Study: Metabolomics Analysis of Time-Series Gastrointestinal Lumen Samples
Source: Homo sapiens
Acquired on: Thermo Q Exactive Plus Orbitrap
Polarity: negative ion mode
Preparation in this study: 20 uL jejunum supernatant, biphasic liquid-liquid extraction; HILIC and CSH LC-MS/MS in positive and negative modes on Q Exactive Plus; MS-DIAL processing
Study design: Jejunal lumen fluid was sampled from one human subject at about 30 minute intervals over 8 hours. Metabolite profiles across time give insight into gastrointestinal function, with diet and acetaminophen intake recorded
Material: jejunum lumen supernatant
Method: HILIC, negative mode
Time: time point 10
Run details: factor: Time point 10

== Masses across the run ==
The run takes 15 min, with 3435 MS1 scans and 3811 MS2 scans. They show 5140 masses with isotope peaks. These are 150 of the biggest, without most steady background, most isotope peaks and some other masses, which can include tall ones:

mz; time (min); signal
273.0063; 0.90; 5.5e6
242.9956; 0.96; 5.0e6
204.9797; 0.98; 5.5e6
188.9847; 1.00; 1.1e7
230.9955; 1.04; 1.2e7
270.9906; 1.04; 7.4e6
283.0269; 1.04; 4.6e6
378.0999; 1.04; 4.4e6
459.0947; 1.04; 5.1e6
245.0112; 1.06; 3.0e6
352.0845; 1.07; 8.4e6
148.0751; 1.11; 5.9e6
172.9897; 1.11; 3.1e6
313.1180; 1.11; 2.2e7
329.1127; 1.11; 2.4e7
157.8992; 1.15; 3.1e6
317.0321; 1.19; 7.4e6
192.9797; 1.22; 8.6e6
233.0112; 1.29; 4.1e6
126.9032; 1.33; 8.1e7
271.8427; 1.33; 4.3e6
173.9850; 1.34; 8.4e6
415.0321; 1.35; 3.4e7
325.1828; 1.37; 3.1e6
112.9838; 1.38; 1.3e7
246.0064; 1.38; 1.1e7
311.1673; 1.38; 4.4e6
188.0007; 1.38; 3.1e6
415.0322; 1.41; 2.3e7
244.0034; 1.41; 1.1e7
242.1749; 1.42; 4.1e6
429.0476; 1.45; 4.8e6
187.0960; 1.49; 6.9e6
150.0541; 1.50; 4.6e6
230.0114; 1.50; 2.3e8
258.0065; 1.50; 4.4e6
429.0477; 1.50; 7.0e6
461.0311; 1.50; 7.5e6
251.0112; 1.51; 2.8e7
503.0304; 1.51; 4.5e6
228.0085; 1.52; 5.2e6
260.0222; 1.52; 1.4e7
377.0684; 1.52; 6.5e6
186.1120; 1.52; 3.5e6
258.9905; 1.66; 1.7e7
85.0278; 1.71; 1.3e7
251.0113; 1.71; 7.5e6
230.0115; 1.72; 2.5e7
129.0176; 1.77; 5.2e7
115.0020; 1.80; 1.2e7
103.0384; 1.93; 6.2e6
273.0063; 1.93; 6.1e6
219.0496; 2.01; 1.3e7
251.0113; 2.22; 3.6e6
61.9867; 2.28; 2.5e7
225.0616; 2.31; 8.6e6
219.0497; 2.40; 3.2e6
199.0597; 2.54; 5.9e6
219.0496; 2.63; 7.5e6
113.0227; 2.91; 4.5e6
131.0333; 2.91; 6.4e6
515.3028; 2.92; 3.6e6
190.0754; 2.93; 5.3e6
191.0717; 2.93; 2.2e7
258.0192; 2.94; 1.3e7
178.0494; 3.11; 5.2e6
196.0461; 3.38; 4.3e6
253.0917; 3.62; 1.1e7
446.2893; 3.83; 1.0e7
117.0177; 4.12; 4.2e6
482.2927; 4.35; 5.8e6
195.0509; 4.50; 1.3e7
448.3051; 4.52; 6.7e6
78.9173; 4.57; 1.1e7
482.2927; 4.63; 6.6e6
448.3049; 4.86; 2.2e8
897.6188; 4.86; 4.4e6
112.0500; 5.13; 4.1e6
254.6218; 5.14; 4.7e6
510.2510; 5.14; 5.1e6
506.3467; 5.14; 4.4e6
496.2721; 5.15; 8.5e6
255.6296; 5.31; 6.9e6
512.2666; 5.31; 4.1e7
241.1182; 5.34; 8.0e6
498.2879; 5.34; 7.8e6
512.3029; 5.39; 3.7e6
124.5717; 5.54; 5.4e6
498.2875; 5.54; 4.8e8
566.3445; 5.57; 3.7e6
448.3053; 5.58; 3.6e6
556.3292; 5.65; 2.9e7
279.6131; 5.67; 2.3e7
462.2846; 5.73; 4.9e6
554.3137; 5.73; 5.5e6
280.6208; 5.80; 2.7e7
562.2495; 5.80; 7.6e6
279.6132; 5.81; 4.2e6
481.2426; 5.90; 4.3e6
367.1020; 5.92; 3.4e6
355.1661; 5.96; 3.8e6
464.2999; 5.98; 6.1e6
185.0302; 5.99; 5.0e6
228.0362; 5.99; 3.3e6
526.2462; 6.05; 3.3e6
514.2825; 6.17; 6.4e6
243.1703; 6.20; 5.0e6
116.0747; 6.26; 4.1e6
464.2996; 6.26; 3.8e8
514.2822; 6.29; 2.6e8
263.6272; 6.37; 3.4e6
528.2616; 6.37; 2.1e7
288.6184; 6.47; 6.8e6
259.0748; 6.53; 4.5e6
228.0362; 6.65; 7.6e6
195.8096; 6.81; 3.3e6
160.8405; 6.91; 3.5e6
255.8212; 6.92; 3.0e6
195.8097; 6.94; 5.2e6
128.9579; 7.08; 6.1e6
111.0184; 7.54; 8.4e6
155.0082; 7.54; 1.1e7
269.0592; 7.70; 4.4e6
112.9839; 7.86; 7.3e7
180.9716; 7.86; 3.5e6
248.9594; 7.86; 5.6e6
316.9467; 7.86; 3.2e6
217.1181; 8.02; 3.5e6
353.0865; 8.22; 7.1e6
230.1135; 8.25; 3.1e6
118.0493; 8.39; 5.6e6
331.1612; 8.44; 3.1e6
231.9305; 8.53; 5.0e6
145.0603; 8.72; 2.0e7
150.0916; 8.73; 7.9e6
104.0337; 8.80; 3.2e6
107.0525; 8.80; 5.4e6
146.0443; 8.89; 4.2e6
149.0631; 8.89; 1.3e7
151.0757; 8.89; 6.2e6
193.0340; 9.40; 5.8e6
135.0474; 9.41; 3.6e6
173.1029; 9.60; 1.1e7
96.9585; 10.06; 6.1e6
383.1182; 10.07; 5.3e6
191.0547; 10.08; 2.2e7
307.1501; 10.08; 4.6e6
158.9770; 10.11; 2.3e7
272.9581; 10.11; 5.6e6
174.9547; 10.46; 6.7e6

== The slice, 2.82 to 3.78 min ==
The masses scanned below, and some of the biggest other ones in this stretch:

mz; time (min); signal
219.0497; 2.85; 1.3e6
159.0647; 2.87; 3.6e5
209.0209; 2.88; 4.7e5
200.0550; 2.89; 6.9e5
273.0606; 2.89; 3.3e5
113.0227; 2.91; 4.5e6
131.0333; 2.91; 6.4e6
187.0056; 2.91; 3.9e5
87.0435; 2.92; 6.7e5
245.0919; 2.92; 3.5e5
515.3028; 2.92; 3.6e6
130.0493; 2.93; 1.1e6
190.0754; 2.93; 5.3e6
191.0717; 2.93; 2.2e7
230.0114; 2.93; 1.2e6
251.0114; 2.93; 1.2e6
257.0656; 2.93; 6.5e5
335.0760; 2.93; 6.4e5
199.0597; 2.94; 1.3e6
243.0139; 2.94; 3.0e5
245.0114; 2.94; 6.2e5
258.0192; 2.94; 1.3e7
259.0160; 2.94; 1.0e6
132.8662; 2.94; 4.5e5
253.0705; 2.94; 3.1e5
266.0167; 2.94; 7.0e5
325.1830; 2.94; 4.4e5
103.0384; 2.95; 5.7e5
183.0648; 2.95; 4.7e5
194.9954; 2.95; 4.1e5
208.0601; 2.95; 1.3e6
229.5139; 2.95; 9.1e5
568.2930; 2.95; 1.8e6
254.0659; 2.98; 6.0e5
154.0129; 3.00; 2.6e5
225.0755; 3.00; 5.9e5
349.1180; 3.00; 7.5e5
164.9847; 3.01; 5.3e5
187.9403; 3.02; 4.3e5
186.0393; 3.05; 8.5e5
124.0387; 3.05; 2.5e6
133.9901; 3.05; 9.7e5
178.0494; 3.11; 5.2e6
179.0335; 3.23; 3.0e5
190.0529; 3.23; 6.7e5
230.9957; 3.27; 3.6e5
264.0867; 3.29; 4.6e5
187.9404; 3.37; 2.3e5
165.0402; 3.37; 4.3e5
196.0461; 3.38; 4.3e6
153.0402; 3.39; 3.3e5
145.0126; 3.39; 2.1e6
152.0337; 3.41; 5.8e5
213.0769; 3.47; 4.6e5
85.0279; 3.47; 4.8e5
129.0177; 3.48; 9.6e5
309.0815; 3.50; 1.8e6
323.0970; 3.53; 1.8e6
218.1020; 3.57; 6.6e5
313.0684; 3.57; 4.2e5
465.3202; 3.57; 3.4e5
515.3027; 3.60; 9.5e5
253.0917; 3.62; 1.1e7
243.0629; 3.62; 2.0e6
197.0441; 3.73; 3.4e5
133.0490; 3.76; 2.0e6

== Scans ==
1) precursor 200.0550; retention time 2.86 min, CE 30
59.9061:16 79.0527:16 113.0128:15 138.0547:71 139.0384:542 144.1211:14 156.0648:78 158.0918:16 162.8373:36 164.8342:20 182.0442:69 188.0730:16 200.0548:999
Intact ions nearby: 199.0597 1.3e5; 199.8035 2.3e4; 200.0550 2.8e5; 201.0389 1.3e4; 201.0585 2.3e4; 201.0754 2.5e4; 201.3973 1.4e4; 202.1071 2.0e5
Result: C8H10NO5-; most likely C8H11NO5 as [M-H]-. No structure assigned. (p = 0.74).
Peaks: m/z 200.0548 C8H10NO5- (precursor) | m/z 182.0442 C8H8NO4- loss of H2O | m/z 156.0648 C7H10NO3- loss of CO2 | m/z 139.0384 C7H7O3- loss of CH3NO2 | m/z 138.0547 C7H8NO2- loss of CH2O3

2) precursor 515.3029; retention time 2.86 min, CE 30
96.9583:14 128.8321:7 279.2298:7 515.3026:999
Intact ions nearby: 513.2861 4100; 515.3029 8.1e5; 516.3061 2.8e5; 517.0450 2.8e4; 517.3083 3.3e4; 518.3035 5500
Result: C27H47O7S-; most likely C27H48O7S as [M-H]-. No structure assigned. A better scan would help confirm this. (p = 0.91).
Candidates for C27H48O7S [M-H]-, with the chance of each: 0.10 CC(CO)CCCC(C)C1CCC2C3C(O)CC4C(O)C(OS(=O)(=O)O)CCC4(C)C3CCC12C | 0.06 CC(CCCC(C)C1CCC2C3C(O)CC4C(O)C(O)CCC4(C)C3CCC12C)COS(=O)(=O)O | 0.06 CC(C)C(CCC(C)C1CC(O)C2C3CC(O)C4CC(O)CCC4(C)C3CCC12C)OS(=O)(=O)O | 0.04 CC(CCCC(C)C1CCC2C1(C)CCC1C3(C)CCC(O)CC3CC(O)C12O)COS(=O)(=O)O | 0.74 none of these
Peaks: m/z 515.3026 C27H47O7S- (precursor) | m/z 279.2298 C18H31O2- | m/z 96.9583 HO4S-

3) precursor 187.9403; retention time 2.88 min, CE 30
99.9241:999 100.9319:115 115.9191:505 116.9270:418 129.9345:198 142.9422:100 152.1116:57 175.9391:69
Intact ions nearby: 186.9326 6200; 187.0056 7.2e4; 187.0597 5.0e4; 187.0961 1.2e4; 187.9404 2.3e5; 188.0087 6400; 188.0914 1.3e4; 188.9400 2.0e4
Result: Reads as inorganic or metal-containing ion. (p = 0.80)

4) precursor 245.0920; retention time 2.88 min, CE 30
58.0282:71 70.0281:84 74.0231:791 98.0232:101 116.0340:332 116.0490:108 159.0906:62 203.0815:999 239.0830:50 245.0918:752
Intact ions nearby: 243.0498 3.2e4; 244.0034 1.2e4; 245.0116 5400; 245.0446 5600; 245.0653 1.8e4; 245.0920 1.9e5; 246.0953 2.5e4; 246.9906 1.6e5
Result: Neutral formula C13H14N2O3 ([M-H]-); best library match N-Acetyltryptophan, SMILES CC(O)=NC(Cc1c[nH]c2ccccc12)C(=O)O.
Peaks: m/z 245.0918 C13H13N2O3- (precursor) | m/z 203.0815 C11H11N2O2- loss of C2H2O | m/z 159.0906 C10H11N2- loss of C3H2O3 | m/z 116.0490 C8H6N- | m/z 116.0340 C4H6NO3- | m/z 98.0232 C4H4NO2- | m/z 74.0231 C2H4NO2- glycinate

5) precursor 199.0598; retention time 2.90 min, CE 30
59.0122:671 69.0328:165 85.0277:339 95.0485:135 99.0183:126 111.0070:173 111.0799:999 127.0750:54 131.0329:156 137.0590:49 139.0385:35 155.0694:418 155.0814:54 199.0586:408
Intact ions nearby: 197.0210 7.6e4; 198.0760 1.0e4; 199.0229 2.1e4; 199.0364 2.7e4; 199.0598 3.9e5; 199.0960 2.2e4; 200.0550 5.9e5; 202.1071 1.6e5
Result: Tentative composition C9H11O5-. (p = 0.50).
Peaks: m/z 199.0586 C9H11O5- (precursor) | m/z 155.0694 C8H11O3- loss of CO2 | m/z 137.0590 C8H9O2- loss of CH2O3 | m/z 131.0329 C5H7O4- loss of C4H4O | m/z 127.0750 C7H11O2- loss of C2O3 | m/z 111.0799 C7H11O- loss of C2O4 | m/z 111.0070 C5H3O3- loss of C4H8O2 | m/z 95.0485 C6H7O- | m/z 85.0277 C4H5O2-

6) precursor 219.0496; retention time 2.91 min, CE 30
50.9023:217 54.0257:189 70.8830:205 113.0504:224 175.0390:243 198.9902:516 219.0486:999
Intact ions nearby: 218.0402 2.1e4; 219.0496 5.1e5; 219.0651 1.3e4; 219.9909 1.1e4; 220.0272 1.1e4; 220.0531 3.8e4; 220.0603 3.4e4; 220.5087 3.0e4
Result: Tentative composition C8H11O7-. A better scan would help confirm this. Much of the strong signal is not assigned to this ion.

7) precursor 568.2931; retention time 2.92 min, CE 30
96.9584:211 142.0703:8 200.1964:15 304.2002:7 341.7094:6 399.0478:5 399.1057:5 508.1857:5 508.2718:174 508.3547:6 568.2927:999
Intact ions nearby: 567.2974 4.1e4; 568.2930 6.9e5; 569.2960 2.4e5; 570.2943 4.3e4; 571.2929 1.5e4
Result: Neutral losses: C2H4O2 to 508.2718. Ranked ion formulas (unconfirmed): C29H46NO8S-, score 0.51. Top candidate: [M-H]- of C29H47NO8S. If C29H46NO8S-: assigned product ions: 508.2718 C27H42NO6S-, 96.9584 HO4S-. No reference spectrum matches.

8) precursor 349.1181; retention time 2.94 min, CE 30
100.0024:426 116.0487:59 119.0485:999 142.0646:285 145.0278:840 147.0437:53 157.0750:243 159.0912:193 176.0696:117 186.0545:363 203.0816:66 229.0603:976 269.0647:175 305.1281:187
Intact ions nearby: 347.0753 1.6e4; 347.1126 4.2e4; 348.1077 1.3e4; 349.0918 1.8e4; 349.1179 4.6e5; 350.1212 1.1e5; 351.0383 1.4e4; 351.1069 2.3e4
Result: [M-H]- of C20H18N2O4, probably O=C(C=Cc1ccc(O)cc1)NC(Cc1c[nH]c2ccccc12)C(=O)O. (p = 0.75).
Candidates for C20H18N2O4 [M-H]-, with the chance of each: 0.75 O=C(C=Cc1ccc(O)cc1)NC(Cc1c[nH]c2ccccc12)C(=O)O | 0.25 none of these
Peaks: m/z 305.1281 C19H17N2O2- loss of CO2 | m/z 229.0603 C12H9N2O3- | m/z 203.0816 C11H11N2O2- | m/z 186.0545 C11H8NO2- | m/z 176.0696 C10H10NO2- | m/z 159.0912 C10H11N2- | m/z 157.0750 C10H9N2- | m/z 147.0437 C9H7O2- | m/z 145.0278 C9H5O2- | m/z 142.0646 C10H8N- | m/z 119.0485 C8H7O- | m/z 116.0487 C8H6N- | m/z 100.0024 C3H2NO3-

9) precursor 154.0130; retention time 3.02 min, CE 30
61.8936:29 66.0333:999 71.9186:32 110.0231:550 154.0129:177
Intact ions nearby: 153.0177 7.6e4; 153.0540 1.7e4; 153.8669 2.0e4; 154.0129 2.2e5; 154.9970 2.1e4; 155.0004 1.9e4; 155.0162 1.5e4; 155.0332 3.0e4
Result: C6H4NO4-; most likely C6H5NO4 as [M-H]-. No structure assigned. A better scan would help confirm this. (p = 0.84).
Candidates for C6H5NO4 [M-H]-, with the chance of each: 0.11 Citrazinic acid, O=C(O)c1cc(O)[nH]c(=O)c1 | 0.89 none of these
Peaks: m/z 154.0129 C6H4NO4- (precursor) | m/z 110.0231 C5H4NO2- loss of CO2 | m/z 66.0333 C4H4N- loss of C2O4

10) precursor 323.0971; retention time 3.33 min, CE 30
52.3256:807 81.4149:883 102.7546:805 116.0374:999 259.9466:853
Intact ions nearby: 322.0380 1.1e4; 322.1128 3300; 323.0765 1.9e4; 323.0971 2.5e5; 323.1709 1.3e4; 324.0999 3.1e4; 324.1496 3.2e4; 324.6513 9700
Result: Tentative composition C12H19O10-. A better scan would help confirm this. Much of the strong signal is not assigned to this ion.

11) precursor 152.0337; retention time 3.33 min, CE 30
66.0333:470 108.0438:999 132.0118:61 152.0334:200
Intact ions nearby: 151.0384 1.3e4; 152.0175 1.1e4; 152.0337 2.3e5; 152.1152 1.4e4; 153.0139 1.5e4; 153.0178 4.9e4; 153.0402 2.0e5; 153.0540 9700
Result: C7H6NO3-; most likely C7H7NO3 as [M-H]-. No structure assigned. (p = 0.90).
Candidates for C7H7NO3 [M-H]-, with the chance of each: 0.14 4-aminosalicylic acid, Nc1ccc(C(=O)O)c(O)c1 | 0.09 3-amino-5-hydroxybenzoic acid, Nc1cc(O)cc(C(=O)O)c1 | 0.07 5-acetyl-1H-pyrrole-3-carboxylic acid, CC(=O)c1cc(C(=O)O)c[nH]1 | 0.04 7-oxo-1-azabicyclo[3.2.0]hept-2-ene-2-carboxylic acid, O=C(O)C1=CCC2CC(=O)N12 | 0.03 CC(=O)c1c[nH]cc1C(=O)O (in silico) | 0.63 none of these
Peaks: m/z 152.0334 C7H6NO3- (precursor) | m/z 108.0438 C6H6NO- loss of CO2 | m/z 66.0333 C4H4N- loss of C3H2O3

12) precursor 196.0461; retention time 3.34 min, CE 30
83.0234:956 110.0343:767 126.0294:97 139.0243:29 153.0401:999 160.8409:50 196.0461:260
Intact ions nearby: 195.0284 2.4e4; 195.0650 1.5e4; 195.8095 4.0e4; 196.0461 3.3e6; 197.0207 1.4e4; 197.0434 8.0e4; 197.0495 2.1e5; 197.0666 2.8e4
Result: Neutral losses: HNCO to 153.0401. Ranked ion formulas (unconfirmed): C6H6N5O3-, score 0.51. Top candidate: [M-H]- of C6H7N5O3. If C6H6N5O3-: assigned ions: 153.0401 C5H5N4O2-, 126.0294 C4H4N3O2-, 110.0343 C4H4N3O-, 83.0234 C3H3N2O-. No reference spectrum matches.

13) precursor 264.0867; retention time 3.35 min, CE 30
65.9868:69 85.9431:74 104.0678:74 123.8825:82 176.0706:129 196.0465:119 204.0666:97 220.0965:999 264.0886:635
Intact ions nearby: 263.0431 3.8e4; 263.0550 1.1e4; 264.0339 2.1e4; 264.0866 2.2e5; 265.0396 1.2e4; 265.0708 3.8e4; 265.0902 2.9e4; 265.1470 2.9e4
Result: Neutral losses: CO2 to 220.0965. Ranked ion formulas (unconfirmed): C13H14NO5-, score 0.95. Top candidate: [M-H]- of C13H15NO5. If C13H14NO5-: peaks explained: 220.0965 C12H14NO3-, 176.0706 C10H10NO2-. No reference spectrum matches.

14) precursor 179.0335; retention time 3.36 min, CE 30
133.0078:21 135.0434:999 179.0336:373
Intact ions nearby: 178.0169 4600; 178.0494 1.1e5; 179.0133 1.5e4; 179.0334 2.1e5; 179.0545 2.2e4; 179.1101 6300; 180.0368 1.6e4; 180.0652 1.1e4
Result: C9H7O4-; most likely C9H8O4 as [M-H]-. No structure assigned. (p = 0.77).
Candidates for C9H8O4 [M-H]-, with the chance of each: 0.34 Caffeic acid, O=C(O)C=Cc1ccc(O)c(O)c1 | 0.03 COC(=O)c1ccc(C(=O)O)cc1 | 0.63 none of these
Peaks: m/z 179.0336 C9H7O4- (precursor) | m/z 135.0434 C8H7O2- loss of CO2

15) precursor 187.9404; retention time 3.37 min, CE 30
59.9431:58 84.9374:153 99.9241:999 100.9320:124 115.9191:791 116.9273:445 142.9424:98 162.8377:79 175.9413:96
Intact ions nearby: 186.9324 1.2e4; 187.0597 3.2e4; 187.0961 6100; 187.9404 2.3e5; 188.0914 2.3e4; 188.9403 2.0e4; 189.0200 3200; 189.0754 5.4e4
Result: Reads as inorganic or metal-containing ion. (p = 0.80)

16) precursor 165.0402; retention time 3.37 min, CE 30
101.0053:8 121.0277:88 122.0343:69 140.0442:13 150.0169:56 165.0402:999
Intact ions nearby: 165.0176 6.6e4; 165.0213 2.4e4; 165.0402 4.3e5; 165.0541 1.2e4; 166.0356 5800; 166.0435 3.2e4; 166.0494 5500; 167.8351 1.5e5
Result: C6H5N4O2-; most likely C6H6N4O2 as [M-H]-. No structure assigned. (p = 0.90).
Candidates for C6H6N4O2 [M-H]-, with the chance of each: 0.27 7-methylxanthine, Cn1cnc2nc(O)nc(O)c21 | 0.04 3-Methylxanthine, Cn1c(=O)[nH]c(=O)c2[nH]cnc21 | 0.69 none of these
Peaks: m/z 165.0402 C6H5N4O2- (precursor) | m/z 122.0343 C5H4N3O- loss of HNCO | m/z 121.0277 C5H3N3O-•

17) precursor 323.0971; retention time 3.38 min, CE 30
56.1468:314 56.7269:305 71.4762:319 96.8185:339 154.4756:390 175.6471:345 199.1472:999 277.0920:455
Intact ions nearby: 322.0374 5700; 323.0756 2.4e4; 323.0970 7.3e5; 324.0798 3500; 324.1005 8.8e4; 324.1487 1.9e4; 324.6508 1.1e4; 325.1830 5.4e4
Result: Tentative composition C12H19O10-. A better scan would help confirm this. Much of the strong signal is not assigned to this ion.

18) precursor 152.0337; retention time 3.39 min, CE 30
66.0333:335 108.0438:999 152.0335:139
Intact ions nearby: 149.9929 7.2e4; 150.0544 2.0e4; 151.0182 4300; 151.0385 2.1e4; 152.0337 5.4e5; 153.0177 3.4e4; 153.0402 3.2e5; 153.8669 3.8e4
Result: C7H6NO3-; most likely C7H7NO3 as [M-H]-. No structure assigned. (p = 0.90).
Candidates for C7H7NO3 [M-H]-, with the chance of each: 0.14 4-aminosalicylic acid, Nc1ccc(C(=O)O)c(O)c1 | 0.09 3-amino-5-hydroxybenzoic acid, Nc1cc(O)cc(C(=O)O)c1 | 0.07 5-acetyl-1H-pyrrole-3-carboxylic acid, CC(=O)c1cc(C(=O)O)c[nH]1 | 0.04 7-oxo-1-azabicyclo[3.2.0]hept-2-ene-2-carboxylic acid, O=C(O)C1=CCC2CC(=O)N12 | 0.03 CC(=O)c1c[nH]cc1C(=O)O (in silico) | 0.63 none of these
Peaks: m/z 152.0335 C7H6NO3- (precursor) | m/z 108.0438 C6H6NO- loss of CO2 | m/z 66.0333 C4H4N- loss of C3H2O3

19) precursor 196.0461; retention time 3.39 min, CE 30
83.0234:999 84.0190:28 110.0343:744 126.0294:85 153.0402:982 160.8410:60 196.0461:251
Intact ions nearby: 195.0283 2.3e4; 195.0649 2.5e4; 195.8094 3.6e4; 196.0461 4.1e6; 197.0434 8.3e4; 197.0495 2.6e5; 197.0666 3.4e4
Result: Neutral losses: HNCO to 153.0402. By mass alone: 110.0343 C4H4N3O-, 83.0234 C3H3N2O-. Ranked ion formulas (unconfirmed): C6H6N5O3-, score 0.46. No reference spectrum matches.

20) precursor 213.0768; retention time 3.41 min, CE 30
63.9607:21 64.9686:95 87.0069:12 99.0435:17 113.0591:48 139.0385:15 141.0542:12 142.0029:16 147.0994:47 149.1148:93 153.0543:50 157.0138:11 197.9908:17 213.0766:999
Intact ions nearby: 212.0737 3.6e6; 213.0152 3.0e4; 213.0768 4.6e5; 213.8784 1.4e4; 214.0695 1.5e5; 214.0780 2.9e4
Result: Neutral losses: C4H8 to 157.0138, C2H4O2 to 153.0543. Formula: undetermined. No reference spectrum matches.

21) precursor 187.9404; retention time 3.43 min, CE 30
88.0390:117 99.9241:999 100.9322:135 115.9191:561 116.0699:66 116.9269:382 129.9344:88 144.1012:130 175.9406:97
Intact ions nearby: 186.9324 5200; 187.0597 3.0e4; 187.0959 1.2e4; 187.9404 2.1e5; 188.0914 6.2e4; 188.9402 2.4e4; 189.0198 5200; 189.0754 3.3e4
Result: Reads as inorganic or metal-containing ion. (p = 0.80)

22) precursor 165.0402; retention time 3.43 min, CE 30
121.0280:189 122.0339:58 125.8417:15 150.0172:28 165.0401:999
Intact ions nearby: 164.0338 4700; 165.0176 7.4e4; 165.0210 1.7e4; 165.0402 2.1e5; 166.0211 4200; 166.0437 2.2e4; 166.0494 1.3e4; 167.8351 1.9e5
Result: C6H5N4O2-; most likely C6H6N4O2 as [M-H]-. No structure assigned. (p = 0.89).
Candidates for C6H6N4O2 [M-H]-, with the chance of each: 0.27 7-methylxanthine, Cn1cnc2nc(O)nc(O)c21 | 0.04 3-Methylxanthine, Cn1c(=O)[nH]c(=O)c2[nH]cnc21 | 0.69 none of these
Peaks: m/z 165.0401 C6H5N4O2- (precursor) | m/z 121.0280 C5H3N3O-•

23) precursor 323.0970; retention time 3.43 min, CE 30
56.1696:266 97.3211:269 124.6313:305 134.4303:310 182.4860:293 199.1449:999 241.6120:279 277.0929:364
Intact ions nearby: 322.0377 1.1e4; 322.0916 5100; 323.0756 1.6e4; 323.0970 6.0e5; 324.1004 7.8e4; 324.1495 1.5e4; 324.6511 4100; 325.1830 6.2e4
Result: Tentative composition C12H19O10-. A better scan would help confirm this. Much of the strong signal is not assigned to this ion.

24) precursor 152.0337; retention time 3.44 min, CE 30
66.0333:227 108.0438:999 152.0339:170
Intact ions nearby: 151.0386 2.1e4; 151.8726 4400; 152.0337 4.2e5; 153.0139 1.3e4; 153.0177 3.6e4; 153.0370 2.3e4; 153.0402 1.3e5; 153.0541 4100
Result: C7H6NO3-; most likely C7H7NO3 as [M-H]-. No structure assigned. (p = 0.90).
Candidates for C7H7NO3 [M-H]-, with the chance of each: 0.14 4-aminosalicylic acid, Nc1ccc(C(=O)O)c(O)c1 | 0.09 3-amino-5-hydroxybenzoic acid, Nc1cc(O)cc(C(=O)O)c1 | 0.07 5-acetyl-1H-pyrrole-3-carboxylic acid, CC(=O)c1cc(C(=O)O)c[nH]1 | 0.04 7-oxo-1-azabicyclo[3.2.0]hept-2-ene-2-carboxylic acid, O=C(O)C1=CCC2CC(=O)N12 | 0.03 CC(=O)c1c[nH]cc1C(=O)O (in silico) | 0.63 none of these
Peaks: m/z 152.0339 C7H6NO3- (precursor) | m/z 108.0438 C6H6NO- loss of CO2 | m/z 66.0333 C4H4N- loss of C3H2O3

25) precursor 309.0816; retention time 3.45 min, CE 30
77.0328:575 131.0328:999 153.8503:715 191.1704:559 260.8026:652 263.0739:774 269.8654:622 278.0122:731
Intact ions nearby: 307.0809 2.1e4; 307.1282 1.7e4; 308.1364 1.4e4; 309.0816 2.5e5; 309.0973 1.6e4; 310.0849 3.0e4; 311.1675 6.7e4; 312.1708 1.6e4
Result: Tentative composition C11H17O10-. Much of the strong signal is not assigned to this ion.

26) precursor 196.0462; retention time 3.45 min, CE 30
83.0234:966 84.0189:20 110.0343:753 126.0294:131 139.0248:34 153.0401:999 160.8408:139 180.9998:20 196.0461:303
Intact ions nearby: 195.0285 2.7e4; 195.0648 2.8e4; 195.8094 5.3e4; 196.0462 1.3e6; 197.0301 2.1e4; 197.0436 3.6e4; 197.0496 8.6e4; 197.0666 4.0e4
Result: Neutral losses: HNCO to 153.0401. Ranked ion formulas (unconfirmed): C6H6N5O3-, score 0.55. Top candidate: [M-H]- of C6H7N5O3. If C6H6N5O3-: peaks explained: 153.0401 C5H5N4O2-, 126.0294 C4H4N3O2-, 110.0343 C4H4N3O-, 83.0234 C3H3N2O-. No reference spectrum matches.

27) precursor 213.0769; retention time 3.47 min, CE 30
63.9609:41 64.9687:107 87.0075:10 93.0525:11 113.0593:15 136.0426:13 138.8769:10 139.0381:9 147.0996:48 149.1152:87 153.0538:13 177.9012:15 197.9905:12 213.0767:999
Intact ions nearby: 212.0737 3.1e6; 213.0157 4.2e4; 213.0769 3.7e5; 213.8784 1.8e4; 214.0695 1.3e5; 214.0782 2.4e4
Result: By mass alone: 87.0075 C3H3O3-. Formula: undetermined. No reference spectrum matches.

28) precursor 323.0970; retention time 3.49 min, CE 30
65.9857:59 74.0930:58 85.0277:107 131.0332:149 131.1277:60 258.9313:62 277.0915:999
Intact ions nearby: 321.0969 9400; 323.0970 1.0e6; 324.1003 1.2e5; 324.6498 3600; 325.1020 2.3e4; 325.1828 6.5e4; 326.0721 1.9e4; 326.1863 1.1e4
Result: Tentative composition C12H19O10-. (p = 0.59).
Peaks: m/z 277.0915 C11H17O8- loss of CH2O2 | m/z 131.0332 C5H7O4- | m/z 85.0277 C4H5O2-

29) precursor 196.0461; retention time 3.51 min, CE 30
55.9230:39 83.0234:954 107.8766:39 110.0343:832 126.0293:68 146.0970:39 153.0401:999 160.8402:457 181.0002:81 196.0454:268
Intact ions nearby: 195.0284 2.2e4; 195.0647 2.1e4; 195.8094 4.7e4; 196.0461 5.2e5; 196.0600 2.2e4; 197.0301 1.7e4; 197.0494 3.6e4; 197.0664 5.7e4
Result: Neutral losses: HNCO to 153.0401. By mass alone: 110.0343 C4H4N3O-, 83.0234 C3H3N2O-. Ranked ion formulas (unconfirmed): C6H6N5O3-, score 0.39. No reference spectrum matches.

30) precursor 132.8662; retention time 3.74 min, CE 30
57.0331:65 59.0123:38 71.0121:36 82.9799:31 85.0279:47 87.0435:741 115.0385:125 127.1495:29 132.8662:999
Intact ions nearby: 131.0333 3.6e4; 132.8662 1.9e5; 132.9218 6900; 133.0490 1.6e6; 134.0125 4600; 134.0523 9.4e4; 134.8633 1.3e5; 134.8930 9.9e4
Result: Formula: undetermined. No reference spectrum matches. The spectrum may be mixed.

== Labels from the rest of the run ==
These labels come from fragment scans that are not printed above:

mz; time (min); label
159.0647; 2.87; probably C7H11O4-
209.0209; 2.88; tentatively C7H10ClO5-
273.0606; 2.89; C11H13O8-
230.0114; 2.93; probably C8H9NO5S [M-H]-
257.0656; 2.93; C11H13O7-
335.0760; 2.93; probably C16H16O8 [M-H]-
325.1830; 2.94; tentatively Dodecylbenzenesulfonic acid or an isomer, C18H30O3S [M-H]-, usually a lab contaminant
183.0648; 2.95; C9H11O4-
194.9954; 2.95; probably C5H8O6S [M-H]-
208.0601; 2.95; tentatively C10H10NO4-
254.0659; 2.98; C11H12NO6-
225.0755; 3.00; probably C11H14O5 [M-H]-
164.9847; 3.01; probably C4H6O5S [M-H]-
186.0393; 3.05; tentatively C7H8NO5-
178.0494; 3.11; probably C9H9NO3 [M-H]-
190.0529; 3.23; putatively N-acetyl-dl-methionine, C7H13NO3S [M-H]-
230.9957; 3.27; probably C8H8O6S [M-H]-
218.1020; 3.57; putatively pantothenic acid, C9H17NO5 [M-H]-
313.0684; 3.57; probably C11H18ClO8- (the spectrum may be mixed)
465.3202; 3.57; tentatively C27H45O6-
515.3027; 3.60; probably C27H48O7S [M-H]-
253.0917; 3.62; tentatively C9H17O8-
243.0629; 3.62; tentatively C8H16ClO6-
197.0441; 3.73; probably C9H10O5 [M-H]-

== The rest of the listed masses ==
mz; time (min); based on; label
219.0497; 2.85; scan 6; tentatively C8H11O7- (the spectrum may be mixed)
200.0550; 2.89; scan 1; probably C8H11NO5 [M-H]-
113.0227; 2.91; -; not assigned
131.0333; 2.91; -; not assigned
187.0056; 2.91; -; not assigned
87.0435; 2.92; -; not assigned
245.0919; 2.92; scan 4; putatively N-Acetyltryptophan, C13H14N2O3 [M-H]-
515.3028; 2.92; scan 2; probably C27H48O7S [M-H]-
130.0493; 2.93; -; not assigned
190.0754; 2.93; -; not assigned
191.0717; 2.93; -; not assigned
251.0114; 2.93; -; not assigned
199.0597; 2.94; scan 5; tentatively C9H11O5-
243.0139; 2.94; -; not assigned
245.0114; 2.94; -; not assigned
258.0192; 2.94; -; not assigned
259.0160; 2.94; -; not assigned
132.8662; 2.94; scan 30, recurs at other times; not assigned (perhaps background, or a peak's tail)
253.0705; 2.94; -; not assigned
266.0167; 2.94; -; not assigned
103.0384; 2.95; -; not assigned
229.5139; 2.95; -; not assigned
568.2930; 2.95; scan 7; not assigned
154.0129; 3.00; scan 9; probably C6H5NO4 [M-H]-
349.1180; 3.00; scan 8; likely O=C(C=Cc1ccc(O)cc1)NC(Cc1c[nH]c2ccccc12)C(=O)O, C20H18N2O4 [M-H]-
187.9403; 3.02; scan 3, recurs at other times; probably an inorganic or metal-containing ion (perhaps background, or a peak's tail)
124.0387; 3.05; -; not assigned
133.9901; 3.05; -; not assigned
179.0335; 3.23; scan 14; probably C9H8O4 [M-H]-
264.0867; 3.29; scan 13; not assigned
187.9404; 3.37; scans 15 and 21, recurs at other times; probably an inorganic or metal-containing ion (perhaps background, or a peak's tail)
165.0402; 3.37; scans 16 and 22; probably C6H6N4O2 [M-H]-
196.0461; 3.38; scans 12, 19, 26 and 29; not assigned
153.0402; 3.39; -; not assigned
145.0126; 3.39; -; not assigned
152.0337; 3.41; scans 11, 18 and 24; probably C7H7NO3 [M-H]-
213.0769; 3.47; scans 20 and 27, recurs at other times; not assigned (perhaps background, or a peak's tail)
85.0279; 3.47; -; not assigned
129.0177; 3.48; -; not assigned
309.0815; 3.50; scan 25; tentatively C11H17O10- (the spectrum may be mixed)
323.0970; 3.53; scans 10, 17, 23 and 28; tentatively C12H19O10- (the spectrum may be mixed)
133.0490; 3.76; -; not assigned